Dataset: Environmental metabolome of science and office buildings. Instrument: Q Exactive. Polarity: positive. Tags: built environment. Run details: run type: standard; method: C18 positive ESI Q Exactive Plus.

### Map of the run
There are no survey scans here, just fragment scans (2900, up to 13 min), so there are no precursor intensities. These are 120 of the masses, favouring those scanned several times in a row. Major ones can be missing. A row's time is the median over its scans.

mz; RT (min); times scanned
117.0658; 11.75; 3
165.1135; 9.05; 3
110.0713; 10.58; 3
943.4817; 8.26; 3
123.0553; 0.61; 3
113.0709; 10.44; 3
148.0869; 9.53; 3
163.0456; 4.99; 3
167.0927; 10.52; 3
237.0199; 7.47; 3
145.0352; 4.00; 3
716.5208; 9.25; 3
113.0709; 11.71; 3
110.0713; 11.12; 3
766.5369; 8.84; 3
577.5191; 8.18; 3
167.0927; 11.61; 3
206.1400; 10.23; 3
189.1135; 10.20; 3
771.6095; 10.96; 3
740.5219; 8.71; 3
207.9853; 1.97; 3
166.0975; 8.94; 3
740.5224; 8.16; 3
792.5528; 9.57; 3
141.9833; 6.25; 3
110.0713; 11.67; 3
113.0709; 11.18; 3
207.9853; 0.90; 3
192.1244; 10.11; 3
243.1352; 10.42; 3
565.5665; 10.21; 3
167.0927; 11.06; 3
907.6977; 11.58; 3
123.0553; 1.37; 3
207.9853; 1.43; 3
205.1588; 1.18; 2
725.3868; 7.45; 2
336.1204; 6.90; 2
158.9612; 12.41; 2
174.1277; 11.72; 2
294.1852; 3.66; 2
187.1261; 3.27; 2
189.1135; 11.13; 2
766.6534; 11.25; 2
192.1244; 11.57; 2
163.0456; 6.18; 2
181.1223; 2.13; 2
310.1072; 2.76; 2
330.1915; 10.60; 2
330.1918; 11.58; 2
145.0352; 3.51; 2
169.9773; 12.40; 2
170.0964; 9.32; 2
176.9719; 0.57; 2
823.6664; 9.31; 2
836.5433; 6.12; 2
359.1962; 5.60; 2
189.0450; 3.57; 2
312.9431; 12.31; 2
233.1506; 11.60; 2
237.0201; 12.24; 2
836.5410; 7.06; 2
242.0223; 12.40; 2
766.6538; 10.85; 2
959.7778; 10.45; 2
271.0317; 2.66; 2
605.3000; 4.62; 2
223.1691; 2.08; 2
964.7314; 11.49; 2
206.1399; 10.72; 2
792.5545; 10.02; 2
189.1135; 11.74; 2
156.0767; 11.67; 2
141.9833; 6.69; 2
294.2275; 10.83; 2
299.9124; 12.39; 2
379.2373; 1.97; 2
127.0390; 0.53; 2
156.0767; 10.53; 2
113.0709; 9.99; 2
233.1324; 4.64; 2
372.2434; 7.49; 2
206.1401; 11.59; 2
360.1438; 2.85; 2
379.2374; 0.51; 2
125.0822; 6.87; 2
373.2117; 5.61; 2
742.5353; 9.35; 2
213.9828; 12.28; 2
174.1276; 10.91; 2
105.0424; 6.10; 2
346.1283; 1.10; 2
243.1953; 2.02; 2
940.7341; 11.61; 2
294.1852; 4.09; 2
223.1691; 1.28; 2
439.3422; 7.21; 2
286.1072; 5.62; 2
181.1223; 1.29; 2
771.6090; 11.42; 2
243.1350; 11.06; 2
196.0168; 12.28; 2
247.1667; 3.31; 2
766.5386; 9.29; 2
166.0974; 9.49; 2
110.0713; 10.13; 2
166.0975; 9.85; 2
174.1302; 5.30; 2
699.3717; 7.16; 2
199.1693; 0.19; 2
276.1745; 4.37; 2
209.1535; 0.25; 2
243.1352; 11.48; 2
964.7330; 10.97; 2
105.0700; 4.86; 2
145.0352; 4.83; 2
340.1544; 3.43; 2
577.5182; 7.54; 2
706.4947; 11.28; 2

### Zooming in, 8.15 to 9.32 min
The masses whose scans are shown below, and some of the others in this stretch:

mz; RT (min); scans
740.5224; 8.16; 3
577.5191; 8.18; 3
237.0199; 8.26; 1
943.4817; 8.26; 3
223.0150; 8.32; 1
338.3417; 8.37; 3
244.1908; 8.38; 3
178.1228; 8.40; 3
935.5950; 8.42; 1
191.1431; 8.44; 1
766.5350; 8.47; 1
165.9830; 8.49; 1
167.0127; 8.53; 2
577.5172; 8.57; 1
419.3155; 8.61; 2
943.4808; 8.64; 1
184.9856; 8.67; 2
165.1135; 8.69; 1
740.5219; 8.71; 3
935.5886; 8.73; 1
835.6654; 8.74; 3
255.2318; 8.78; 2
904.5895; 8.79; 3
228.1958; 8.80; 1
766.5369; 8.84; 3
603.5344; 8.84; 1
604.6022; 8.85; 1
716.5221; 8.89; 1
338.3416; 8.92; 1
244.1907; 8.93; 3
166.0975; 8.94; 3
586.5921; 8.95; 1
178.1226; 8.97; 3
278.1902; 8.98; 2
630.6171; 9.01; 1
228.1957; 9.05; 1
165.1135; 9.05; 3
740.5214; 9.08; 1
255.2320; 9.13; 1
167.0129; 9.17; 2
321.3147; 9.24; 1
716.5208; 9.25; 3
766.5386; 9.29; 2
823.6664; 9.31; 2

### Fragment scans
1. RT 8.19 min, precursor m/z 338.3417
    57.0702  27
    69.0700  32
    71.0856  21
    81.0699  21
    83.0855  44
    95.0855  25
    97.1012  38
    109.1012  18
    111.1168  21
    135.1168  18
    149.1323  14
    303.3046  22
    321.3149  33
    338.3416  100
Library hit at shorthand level: FA 22:1 amide | C22H43NO | [M+H]+. The chain is known only by its carbons and double bonds. Compound class: fatty acid amide.
Peak formulas, by exact mass: 57.0702 C4H9+; 69.0700 C5H9+; 71.0856 C5H11+; 81.0699 C6H9+; 83.0855 C6H11+; 95.0855 C7H11+; 97.1012 C7H13+; 109.1012 C8H13+; 111.1168 C8H15+; 135.1168 C10H15+; 149.1323 C11H17+; 303.3046 C22H39+ loss of H2O + NH3; 321.3149 C22H41O+ loss of NH3; 338.3416 C22H44NO+ precursor

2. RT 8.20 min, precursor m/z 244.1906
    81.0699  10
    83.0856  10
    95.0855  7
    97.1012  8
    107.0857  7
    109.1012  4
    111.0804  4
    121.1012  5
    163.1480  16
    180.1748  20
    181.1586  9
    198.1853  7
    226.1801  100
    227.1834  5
C13H26NO3+; most likely C13H25NO3 as [M+H]+. No structure assigned. Confidence 0.98.
Candidates for C13H25NO3 [M+H]+, with the chance of each: 13-amino-13-oxotridecanoic acid, NC(=O)CCCCCCCCCCCC(=O)O (in silico): 21%; other: 79%
Peak formulas, by exact mass: 81.0699 C6H9+; 83.0856 C6H11+; 95.0855 C7H11+; 97.1012 C7H13+; 107.0857 C8H11+; 111.0804 C7H11O+; 121.1012 C9H13+; 163.1480 C12H19+; 180.1748 C12H22N+ loss of CH2O2 + H2O; 181.1586 C12H21O+ loss of CH5NO2; 198.1853 C12H24NO+ loss of CH2O2; 226.1801 C13H24NO2+ loss of H2O

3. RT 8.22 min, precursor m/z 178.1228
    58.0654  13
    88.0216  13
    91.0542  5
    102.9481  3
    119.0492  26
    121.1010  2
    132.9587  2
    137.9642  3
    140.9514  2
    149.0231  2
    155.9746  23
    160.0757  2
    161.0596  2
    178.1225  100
Ion formula C11H16NO+; adduct and structure open. Confidence 1.00.
Candidates for C11H16NO [M]+, with the chance of each: trimethyl(phenacyl)azanium, C[N+](C)(C)CC(=O)c1ccccc1: 23%; (3-formylphenyl)methyl-trimethylazanium, C[N+](C)(C)Cc1cccc(C=O)c1: 18%; (2-formylphenyl)methyl-trimethylazanium, C[N+](C)(C)Cc1ccccc1C=O: 17%; (4-formylphenyl)methyl-trimethylazanium, C[N+](C)(C)Cc1ccc(C=O)cc1: 4%; other: 38%
Peak formulas, by exact mass: 58.0654 C3H8N+; 91.0542 C7H7+ loss of C4H9NO; 119.0492 C8H7O+ loss of C3H9N; 121.1010 C9H13+ loss of C2H3NO; 178.1225 C11H16NO+ precursor

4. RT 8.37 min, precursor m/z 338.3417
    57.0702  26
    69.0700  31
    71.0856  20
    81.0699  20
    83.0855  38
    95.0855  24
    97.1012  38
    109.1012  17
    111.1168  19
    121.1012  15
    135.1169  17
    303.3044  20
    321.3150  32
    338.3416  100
C22H44NO+; most likely C22H43NO as [M+H]+. No structure assigned. Confidence 0.95. Class: Fatty Acyls.
Peak formulas, by exact mass: 57.0702 C4H9+; 69.0700 C5H9+; 71.0856 C5H11+; 81.0699 C6H9+; 83.0855 C6H11+; 95.0855 C7H11+; 97.1012 C7H13+; 109.1012 C8H13+; 111.1168 C8H15+; 121.1012 C9H13+; 135.1169 C10H15+; 303.3044 C22H39+ loss of H2O + NH3; 321.3150 C22H41O+ loss of NH3; 338.3416 C22H44NO+ precursor

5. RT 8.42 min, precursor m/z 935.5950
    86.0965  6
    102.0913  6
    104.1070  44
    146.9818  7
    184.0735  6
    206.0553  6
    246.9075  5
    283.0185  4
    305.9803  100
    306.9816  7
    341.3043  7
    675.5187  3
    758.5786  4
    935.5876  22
By mass alone: 104.1070 C5H14NO+, 102.0913 C5H12NO+, 86.0965 C5H12N+. No confident formula. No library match.

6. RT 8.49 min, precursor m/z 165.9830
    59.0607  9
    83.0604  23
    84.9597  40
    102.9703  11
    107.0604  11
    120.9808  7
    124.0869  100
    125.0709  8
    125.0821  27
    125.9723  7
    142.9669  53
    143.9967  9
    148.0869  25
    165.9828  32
No confident formula. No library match.

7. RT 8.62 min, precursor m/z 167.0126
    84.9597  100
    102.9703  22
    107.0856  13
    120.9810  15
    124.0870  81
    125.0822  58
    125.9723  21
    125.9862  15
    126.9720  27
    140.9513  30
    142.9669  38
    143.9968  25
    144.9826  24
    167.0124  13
No confident formula. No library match.

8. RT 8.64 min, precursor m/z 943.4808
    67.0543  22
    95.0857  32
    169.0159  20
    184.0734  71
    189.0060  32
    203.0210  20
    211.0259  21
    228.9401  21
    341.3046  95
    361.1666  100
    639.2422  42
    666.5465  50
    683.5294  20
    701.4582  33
By mass alone: 95.0857 C7H11+, 67.0543 C5H7+. No confident formula. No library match.

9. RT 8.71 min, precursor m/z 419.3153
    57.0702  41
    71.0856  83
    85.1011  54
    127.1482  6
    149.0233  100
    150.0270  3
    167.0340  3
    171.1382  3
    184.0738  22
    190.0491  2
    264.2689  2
C26H43O4+; most likely C26H42O4 as [M+H]+. No structure assigned. Confidence 0.97. Class: Benzene and substituted derivatives.
Peak formulas, by exact mass: 57.0702 C4H9+; 71.0856 C5H11+; 85.1011 C6H13+; 127.1482 C9H19+; 149.0233 C8H5O3+

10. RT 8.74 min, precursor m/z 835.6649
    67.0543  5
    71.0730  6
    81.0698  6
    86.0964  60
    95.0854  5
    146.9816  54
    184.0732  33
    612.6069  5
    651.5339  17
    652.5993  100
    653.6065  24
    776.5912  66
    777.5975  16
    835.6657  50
Likely the lipid SM 42:2;O2 (C47H93N2O6P, [M+Na]+). Confidence 0.89.
Peak formulas, by exact mass: 67.0543 C5H7+; 81.0698 C6H9+; 86.0964 C5H12N+; 95.0854 C7H11+; 146.9816 C2H5NaO4P+; 652.5993 C42H79NNaO2+; 776.5912 C44H84NNaO6P+ loss of C3H9N; 835.6657 C47H93N2NaO6P+ precursor

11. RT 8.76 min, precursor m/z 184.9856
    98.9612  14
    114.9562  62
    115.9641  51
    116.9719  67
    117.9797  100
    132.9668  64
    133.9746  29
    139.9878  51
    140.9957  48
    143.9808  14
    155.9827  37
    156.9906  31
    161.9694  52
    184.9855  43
Reads as inorganic or metal-containing ion. Confidence 0.80.

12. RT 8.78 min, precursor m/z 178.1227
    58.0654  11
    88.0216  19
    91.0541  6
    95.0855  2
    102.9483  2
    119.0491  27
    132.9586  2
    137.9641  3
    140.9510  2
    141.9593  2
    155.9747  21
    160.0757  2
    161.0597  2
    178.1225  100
Ion formula C11H16NO+; adduct and structure open. Confidence 1.00.
Candidates for C11H16NO [M]+, with the chance of each: trimethyl(phenacyl)azanium, C[N+](C)(C)CC(=O)c1ccccc1: 23%; (3-formylphenyl)methyl-trimethylazanium, C[N+](C)(C)Cc1cccc(C=O)c1: 18%; (2-formylphenyl)methyl-trimethylazanium, C[N+](C)(C)Cc1ccccc1C=O: 17%; (4-formylphenyl)methyl-trimethylazanium, C[N+](C)(C)Cc1ccc(C=O)cc1: 4%; other: 38%
Peak formulas, by exact mass: 58.0654 C3H8N+; 91.0541 C7H7+ loss of C4H9NO; 95.0855 C7H11+ loss of C4H5NO; 119.0491 C8H7O+ loss of C3H9N; 178.1225 C11H16NO+ precursor

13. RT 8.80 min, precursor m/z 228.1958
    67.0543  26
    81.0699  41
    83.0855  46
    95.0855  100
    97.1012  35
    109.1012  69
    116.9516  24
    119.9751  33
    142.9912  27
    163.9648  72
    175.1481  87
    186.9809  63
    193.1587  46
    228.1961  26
Ion formula C13H26NO2+; adduct and structure open. Confidence 0.99.
Peak formulas, by exact mass: 67.0543 C5H7+; 81.0699 C6H9+; 83.0855 C6H11+; 95.0855 C7H11+; 97.1012 C7H13+; 109.1012 C8H13+; 175.1481 C13H19+ loss of 2 H2O + NH3; 193.1587 C13H21O+ loss of H2O + NH3; 228.1961 C13H26NO2+ precursor

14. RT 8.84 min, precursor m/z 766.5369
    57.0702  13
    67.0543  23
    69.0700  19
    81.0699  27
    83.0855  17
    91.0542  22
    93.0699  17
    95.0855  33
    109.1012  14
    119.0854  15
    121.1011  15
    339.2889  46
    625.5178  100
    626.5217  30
Ion formula C43H77NO8P+; adduct and structure open. Confidence 0.99. Class: Glycerophospholipids.
Peak formulas, by exact mass: 57.0702 C4H9+; 67.0543 C5H7+; 69.0700 C5H9+; 81.0699 C6H9+; 83.0855 C6H11+; 91.0542 C7H7+; 93.0699 C7H9+; 95.0855 C7H11+; 109.1012 C8H13+; 119.0854 C9H11+; 121.1011 C9H13+; 339.2889 C21H39O3+; 625.5178 C41H69O4+

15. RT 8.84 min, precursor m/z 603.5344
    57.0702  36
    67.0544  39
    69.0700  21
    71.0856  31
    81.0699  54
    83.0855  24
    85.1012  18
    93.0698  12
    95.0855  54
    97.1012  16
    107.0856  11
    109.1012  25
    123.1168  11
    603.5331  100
C39H71O4+; most likely C39H72O5 as [M+H-H2O]+. No structure assigned. Confidence 0.90.
Peak formulas, by exact mass: 57.0702 C4H9+; 67.0544 C5H7+; 69.0700 C5H9+; 71.0856 C5H11+; 81.0699 C6H9+; 83.0855 C6H11+; 85.1012 C6H13+; 93.0698 C7H9+; 95.0855 C7H11+; 97.1012 C7H13+; 107.0856 C8H11+; 109.1012 C8H13+; 123.1168 C9H15+; 603.5331 C39H71O4+ precursor

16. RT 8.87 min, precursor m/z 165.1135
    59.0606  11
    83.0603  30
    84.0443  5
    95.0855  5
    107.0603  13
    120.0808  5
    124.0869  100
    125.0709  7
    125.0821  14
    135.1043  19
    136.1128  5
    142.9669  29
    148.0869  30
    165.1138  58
Ion formula C8H13N4+; adduct and structure open. Confidence 1.00.
Peak formulas, by exact mass: 59.0606 C2H7N2+; 83.0603 C4H7N2+ loss of C4H6N2; 107.0603 C6H7N2+ loss of C2H6N2; 124.0869 C6H10N3+ loss of C2H3N; 125.0821 C5H9N4+ loss of C3H4; 148.0869 C8H10N3+ loss of NH3; 165.1138 C8H13N4+ precursor

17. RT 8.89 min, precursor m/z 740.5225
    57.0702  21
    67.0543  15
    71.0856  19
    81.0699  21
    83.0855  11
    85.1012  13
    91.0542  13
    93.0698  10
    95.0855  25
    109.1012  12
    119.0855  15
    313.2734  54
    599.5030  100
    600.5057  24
PE 36:4, C41H74NO8P, [M+H]+; phosphatidylethanolamine by its class-specific fragments. Only the total of carbons and double bonds is known.
Peak formulas, by exact mass: 57.0702 C4H9+; 67.0543 C5H7+; 71.0856 C5H11+; 81.0699 C6H9+; 83.0855 C6H11+; 85.1012 C6H13+; 91.0542 C7H7+; 93.0698 C7H9+; 95.0855 C7H11+; 109.1012 C8H13+; 119.0855 C9H11+; 313.2734 C19H37O3+; 599.5030 C39H67O4+

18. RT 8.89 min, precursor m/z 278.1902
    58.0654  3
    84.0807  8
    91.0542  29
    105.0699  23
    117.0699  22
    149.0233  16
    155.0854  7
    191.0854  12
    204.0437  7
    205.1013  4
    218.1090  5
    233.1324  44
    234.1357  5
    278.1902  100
Ion formula C20H24N+; adduct and structure open. Confidence 1.00.
Peak formulas, by exact mass: 58.0654 C3H8N+; 84.0807 C5H10N+; 91.0542 C7H7+; 105.0699 C8H9+; 117.0699 C9H9+; 155.0854 C12H11+; 191.0854 C15H11+ loss of C5H13N; 205.1013 C16H13+ loss of C4H11N; 218.1090 C17H14+•; 233.1324 C18H17+ loss of C2H7N; 278.1902 C20H24N+ precursor

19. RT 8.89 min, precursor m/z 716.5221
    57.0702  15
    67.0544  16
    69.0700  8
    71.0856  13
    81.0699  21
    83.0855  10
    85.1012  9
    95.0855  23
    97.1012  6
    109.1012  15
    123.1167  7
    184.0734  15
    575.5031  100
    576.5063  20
Ion formula C39H75NO8P+; adduct and structure open. Confidence 1.00. Class: Glycerophospholipids.
Peak formulas, by exact mass: 57.0702 C4H9+; 67.0544 C5H7+; 69.0700 C5H9+; 71.0856 C5H11+; 81.0699 C6H9+; 83.0855 C6H11+; 85.1012 C6H13+; 95.0855 C7H11+; 97.1012 C7H13+; 109.1012 C8H13+; 123.1167 C9H15+; 184.0734 C5H15NO4P+; 575.5031 C37H67O4+

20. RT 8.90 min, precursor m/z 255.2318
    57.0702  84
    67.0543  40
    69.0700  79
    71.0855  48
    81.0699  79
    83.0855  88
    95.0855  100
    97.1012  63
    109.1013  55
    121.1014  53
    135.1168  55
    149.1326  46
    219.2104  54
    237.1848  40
Ion formula C16H31O2+; adduct and structure open. Confidence 1.00. Class: Fatty Acyls.
Peak formulas, by exact mass: 57.0702 C4H9+; 67.0543 C5H7+; 69.0700 C5H9+; 71.0855 C5H11+; 81.0699 C6H9+; 83.0855 C6H11+; 95.0855 C7H11+; 97.1012 C7H13+; 109.1013 C8H13+; 121.1014 C9H13+; 135.1168 C10H15+; 219.2104 C16H27+ loss of 2 H2O

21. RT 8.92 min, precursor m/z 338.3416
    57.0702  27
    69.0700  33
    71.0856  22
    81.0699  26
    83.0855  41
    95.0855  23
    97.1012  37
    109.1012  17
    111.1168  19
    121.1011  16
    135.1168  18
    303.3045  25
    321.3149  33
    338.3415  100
C22H43NO, seen as [M+H]+: FA 22:1 amide. The chain is known only by its carbons and double bonds. Class: fatty acid amide.
Peak formulas, by exact mass: 57.0702 C4H9+; 69.0700 C5H9+; 71.0856 C5H11+; 81.0699 C6H9+; 83.0855 C6H11+; 95.0855 C7H11+; 97.1012 C7H13+; 109.1012 C8H13+; 111.1168 C8H15+; 121.1011 C9H13+; 135.1168 C10H15+; 303.3045 C22H39+ loss of H2O + NH3; 321.3149 C22H41O+ loss of NH3; 338.3415 C22H44NO+ precursor

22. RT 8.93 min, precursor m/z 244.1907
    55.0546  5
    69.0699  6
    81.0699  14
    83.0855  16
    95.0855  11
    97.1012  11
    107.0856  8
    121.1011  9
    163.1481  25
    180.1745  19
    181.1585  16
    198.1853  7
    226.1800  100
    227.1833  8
C13H26NO3+; most likely C13H25NO3 as [M+H]+. No structure assigned. Confidence 0.97. Class: Fatty Acyls.
Candidates for C13H25NO3 [M+H]+, with the chance of each: 13-amino-13-oxotridecanoic acid, NC(=O)CCCCCCCCCCCC(=O)O (in silico): 21%; other: 79%
Peak formulas, by exact mass: 55.0546 C4H7+; 69.0699 C5H9+; 81.0699 C6H9+; 83.0855 C6H11+; 95.0855 C7H11+; 97.1012 C7H13+; 107.0856 C8H11+; 121.1011 C9H13+; 163.1481 C12H19+; 180.1745 C12H22N+ loss of CH2O2 + H2O; 181.1585 C12H21O+ loss of CH5NO2; 198.1853 C12H24NO+ loss of CH2O2; 226.1800 C13H24NO2+ loss of H2O

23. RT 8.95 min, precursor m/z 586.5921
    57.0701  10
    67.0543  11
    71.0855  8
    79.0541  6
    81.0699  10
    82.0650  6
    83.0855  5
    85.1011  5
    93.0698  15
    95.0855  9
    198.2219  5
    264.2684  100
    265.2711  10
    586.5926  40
Best ion formula, uncertain: C40H76NO+. This ion alone may not settle the call. Confidence 0.74.
Peak formulas, by exact mass: 57.0701 C4H9+; 67.0543 C5H7+; 71.0855 C5H11+; 79.0541 C6H7+; 81.0699 C6H9+; 82.0650 C5H8N+; 83.0855 C6H11+; 85.1011 C6H13+; 93.0698 C7H9+; 95.0855 C7H11+; 198.2219 C13H28N+; 264.2684 C18H34N+; 586.5926 C40H76NO+ precursor

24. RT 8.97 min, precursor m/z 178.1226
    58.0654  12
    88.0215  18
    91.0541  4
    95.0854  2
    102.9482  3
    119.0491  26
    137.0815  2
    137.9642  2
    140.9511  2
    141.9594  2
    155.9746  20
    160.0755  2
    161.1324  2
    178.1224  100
Ion formula C11H16NO+; adduct and structure open. Confidence 1.00.
Candidates for C11H16NO [M]+, with the chance of each: trimethyl(phenacyl)azanium, C[N+](C)(C)CC(=O)c1ccccc1: 23%; (3-formylphenyl)methyl-trimethylazanium, C[N+](C)(C)Cc1cccc(C=O)c1: 18%; (2-formylphenyl)methyl-trimethylazanium, C[N+](C)(C)Cc1ccccc1C=O: 17%; (4-formylphenyl)methyl-trimethylazanium, C[N+](C)(C)Cc1ccc(C=O)cc1: 4%; other: 38%
Peak formulas, by exact mass: 58.0654 C3H8N+; 91.0541 C7H7+ loss of C4H9NO; 95.0854 C7H11+ loss of C4H5NO; 119.0491 C8H7O+ loss of C3H9N; 178.1224 C11H16NO+ precursor

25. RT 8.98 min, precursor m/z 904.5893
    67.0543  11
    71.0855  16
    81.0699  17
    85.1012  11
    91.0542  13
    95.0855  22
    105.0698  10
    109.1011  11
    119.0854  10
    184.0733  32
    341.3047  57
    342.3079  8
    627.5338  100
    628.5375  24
Best ion formula, uncertain: C47H87NO13P+. Confidence 0.72.
Peak formulas, by exact mass: 67.0543 C5H7+; 71.0855 C5H11+; 81.0699 C6H9+; 85.1012 C6H13+; 91.0542 C7H7+; 95.0855 C7H11+; 105.0698 C8H9+; 109.1011 C8H13+; 119.0854 C9H11+; 184.0733 C5H15NO4P+; 341.3047 C21H41O3+; 627.5338 C41H71O4+

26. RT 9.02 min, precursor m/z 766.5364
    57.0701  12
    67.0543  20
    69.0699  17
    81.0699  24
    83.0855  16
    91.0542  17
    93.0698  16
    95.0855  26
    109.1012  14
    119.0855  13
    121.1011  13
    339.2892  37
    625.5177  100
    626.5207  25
Ion formula C43H77NO8P+; adduct and structure open. Confidence 0.99. Class: Glycerophospholipids.
Peak formulas, by exact mass: 57.0701 C4H9+; 67.0543 C5H7+; 69.0699 C5H9+; 81.0699 C6H9+; 83.0855 C6H11+; 91.0542 C7H7+; 93.0698 C7H9+; 95.0855 C7H11+; 109.1012 C8H13+; 119.0855 C9H11+; 121.1011 C9H13+; 339.2892 C21H39O3+; 625.5177 C41H69O4+

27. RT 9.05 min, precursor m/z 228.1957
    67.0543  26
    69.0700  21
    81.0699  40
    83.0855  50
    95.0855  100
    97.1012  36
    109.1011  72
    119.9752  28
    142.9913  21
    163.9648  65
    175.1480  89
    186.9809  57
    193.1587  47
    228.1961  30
Ion formula C13H26NO2+; adduct and structure open. Confidence 0.99.
Peak formulas, by exact mass: 67.0543 C5H7+; 69.0700 C5H9+; 81.0699 C6H9+; 83.0855 C6H11+; 95.0855 C7H11+; 97.1012 C7H13+; 109.1011 C8H13+; 175.1480 C13H19+ loss of 2 H2O + NH3; 193.1587 C13H21O+ loss of H2O + NH3; 228.1961 C13H26NO2+ precursor

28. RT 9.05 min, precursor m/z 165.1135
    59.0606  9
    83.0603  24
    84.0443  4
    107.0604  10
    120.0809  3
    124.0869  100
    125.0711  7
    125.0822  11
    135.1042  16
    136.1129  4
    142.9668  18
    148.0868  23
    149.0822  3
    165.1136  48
Ion formula C8H13N4+; adduct and structure open. Confidence 1.00.
Peak formulas, by exact mass: 59.0606 C2H7N2+; 83.0603 C4H7N2+ loss of C4H6N2; 107.0604 C6H7N2+ loss of C2H6N2; 124.0869 C6H10N3+ loss of C2H3N; 125.0822 C5H9N4+ loss of C3H4; 148.0868 C8H10N3+ loss of NH3; 165.1136 C8H13N4+ precursor

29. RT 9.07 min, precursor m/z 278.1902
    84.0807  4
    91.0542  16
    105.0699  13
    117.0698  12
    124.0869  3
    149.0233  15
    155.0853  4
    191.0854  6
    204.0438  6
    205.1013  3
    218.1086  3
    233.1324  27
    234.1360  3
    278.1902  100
Ion formula C20H24N+; adduct and structure open. Confidence 1.00. Class: Dibenzocycloheptenes.
Peak formulas, by exact mass: 84.0807 C5H10N+; 91.0542 C7H7+; 105.0699 C8H9+; 117.0698 C9H9+; 155.0853 C12H11+; 191.0854 C15H11+ loss of C5H13N; 205.1013 C16H13+ loss of C4H11N; 218.1086 C17H14+•; 233.1324 C18H17+ loss of C2H7N; 278.1902 C20H24N+ precursor

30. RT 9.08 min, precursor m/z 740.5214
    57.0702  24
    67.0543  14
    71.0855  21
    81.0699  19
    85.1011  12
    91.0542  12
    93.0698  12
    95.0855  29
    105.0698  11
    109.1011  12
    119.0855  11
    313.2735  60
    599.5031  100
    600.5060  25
Ion formula C41H75NO8P+; adduct and structure open. Confidence 1.00.
Peak formulas, by exact mass: 57.0702 C4H9+; 67.0543 C5H7+; 71.0855 C5H11+; 81.0699 C6H9+; 85.1011 C6H13+; 91.0542 C7H7+; 93.0698 C7H9+; 95.0855 C7H11+; 105.0698 C8H9+; 109.1011 C8H13+; 119.0855 C9H11+; 313.2735 C19H37O3+; 599.5031 C39H67O4+

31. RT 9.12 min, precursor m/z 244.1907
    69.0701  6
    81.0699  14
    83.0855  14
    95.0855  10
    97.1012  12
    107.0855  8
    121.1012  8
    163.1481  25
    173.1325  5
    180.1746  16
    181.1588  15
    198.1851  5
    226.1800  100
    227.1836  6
C13H26NO3+; most likely C13H25NO3 as [M+H]+. No structure assigned. Confidence 0.98.
Candidates for C13H25NO3 [M+H]+, with the chance of each: 13-amino-13-oxotridecanoic acid, NC(=O)CCCCCCCCCCCC(=O)O (in silico): 21%; other: 79%
Peak formulas, by exact mass: 69.0701 C5H9+; 81.0699 C6H9+; 83.0855 C6H11+; 95.0855 C7H11+; 97.1012 C7H13+; 107.0855 C8H11+; 121.1012 C9H13+; 163.1481 C12H19+; 173.1325 C13H17+; 180.1746 C12H22N+ loss of CH2O2 + H2O; 181.1588 C12H21O+ loss of CH5NO2; 198.1851 C12H24NO+ loss of CH2O2; 226.1800 C13H24NO2+ loss of H2O

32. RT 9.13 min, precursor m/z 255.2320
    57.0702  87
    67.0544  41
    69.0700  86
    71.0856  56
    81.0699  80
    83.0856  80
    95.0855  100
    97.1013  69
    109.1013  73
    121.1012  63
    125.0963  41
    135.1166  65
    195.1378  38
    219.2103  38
Ion formula C16H31O2+; adduct and structure open. Confidence 1.00. Class: Fatty Acyls.
Peak formulas, by exact mass: 57.0702 C4H9+; 67.0544 C5H7+; 69.0700 C5H9+; 71.0856 C5H11+; 81.0699 C6H9+; 83.0856 C6H11+; 95.0855 C7H11+; 97.1013 C7H13+; 109.1013 C8H13+; 121.1012 C9H13+; 125.0963 C8H13O+; 135.1166 C10H15+; 219.2103 C16H27+ loss of 2 H2O

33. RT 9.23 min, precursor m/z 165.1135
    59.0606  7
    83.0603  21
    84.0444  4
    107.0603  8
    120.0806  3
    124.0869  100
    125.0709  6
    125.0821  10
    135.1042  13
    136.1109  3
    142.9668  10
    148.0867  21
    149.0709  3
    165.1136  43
Ion formula C8H13N4+; adduct and structure open. Confidence 1.00.
Peak formulas, by exact mass: 59.0606 C2H7N2+; 83.0603 C4H7N2+ loss of C4H6N2; 107.0603 C6H7N2+ loss of C2H6N2; 124.0869 C6H10N3+ loss of C2H3N; 125.0821 C5H9N4+ loss of C3H4; 148.0867 C8H10N3+ loss of NH3; 165.1136 C8H13N4+ precursor

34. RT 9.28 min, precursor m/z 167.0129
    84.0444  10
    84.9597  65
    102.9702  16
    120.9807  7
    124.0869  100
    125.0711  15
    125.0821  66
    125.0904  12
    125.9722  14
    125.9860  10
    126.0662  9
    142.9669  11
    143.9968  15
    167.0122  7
No confident formula. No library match.

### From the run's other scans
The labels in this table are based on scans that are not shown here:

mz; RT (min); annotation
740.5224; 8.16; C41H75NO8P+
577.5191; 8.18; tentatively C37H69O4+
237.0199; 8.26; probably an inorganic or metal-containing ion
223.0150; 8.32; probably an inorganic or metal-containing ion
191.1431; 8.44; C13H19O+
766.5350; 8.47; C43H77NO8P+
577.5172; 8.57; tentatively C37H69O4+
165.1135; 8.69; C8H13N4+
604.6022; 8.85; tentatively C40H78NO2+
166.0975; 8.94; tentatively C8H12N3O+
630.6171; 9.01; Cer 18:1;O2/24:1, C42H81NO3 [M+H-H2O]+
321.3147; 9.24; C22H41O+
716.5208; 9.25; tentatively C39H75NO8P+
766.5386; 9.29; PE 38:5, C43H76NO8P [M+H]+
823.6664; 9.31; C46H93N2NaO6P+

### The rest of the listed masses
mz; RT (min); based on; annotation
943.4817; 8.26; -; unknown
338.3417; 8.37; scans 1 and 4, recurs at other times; putatively FA 22:1 amide, C22H43NO [M+H]+, usually a lab contaminant (perhaps background, or a peak's tail)
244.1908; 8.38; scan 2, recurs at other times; probably C13H25NO3 [M+H]+ (perhaps background, or a peak's tail)
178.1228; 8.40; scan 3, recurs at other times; C11H16NO+ (perhaps background, or a peak's tail)
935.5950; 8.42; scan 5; unknown
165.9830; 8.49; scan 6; unknown
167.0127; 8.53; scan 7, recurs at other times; unknown (perhaps background, or a peak's tail)
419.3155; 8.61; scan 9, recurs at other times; probably C26H42O4 [M+H]+ (perhaps background, or a peak's tail)
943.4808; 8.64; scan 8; unknown
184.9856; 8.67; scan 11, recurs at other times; probably an inorganic or metal-containing ion (perhaps background, or a peak's tail)
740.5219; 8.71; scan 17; PE 36:4, C41H74NO8P [M+H]+
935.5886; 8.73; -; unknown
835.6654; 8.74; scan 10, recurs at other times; likely SM 42:2;O2, C47H93N2O6P [M+Na]+ (perhaps background, or a peak's tail)
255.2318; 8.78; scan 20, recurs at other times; C16H31O2+ (perhaps background, or a peak's tail)
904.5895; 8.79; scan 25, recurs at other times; tentatively C47H87NO13P+ (perhaps background, or a peak's tail)
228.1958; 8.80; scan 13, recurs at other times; C13H26NO2+ (perhaps background, or a peak's tail)
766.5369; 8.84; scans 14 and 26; C43H77NO8P+
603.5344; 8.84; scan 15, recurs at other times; probably C39H72O5 [M+H-H2O]+ (perhaps background, or a peak's tail)
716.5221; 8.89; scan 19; C39H75NO8P+
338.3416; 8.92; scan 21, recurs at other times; putatively FA 22:1 amide, C22H43NO [M+H]+, usually a lab contaminant (perhaps background, or a peak's tail)
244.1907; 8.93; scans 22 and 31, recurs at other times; probably C13H25NO3 [M+H]+ (perhaps background, or a peak's tail)
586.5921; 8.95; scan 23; tentatively C40H76NO+
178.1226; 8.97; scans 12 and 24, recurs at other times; C11H16NO+ (perhaps background, or a peak's tail)
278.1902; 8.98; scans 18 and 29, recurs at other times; C20H24N+ (perhaps background, or a peak's tail)
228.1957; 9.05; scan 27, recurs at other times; C13H26NO2+ (perhaps background, or a peak's tail)
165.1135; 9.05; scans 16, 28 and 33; C8H13N4+
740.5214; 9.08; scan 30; C41H75NO8P+
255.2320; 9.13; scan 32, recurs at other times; C16H31O2+ (perhaps background, or a peak's tail)
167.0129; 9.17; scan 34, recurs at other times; unknown (perhaps background, or a peak's tail)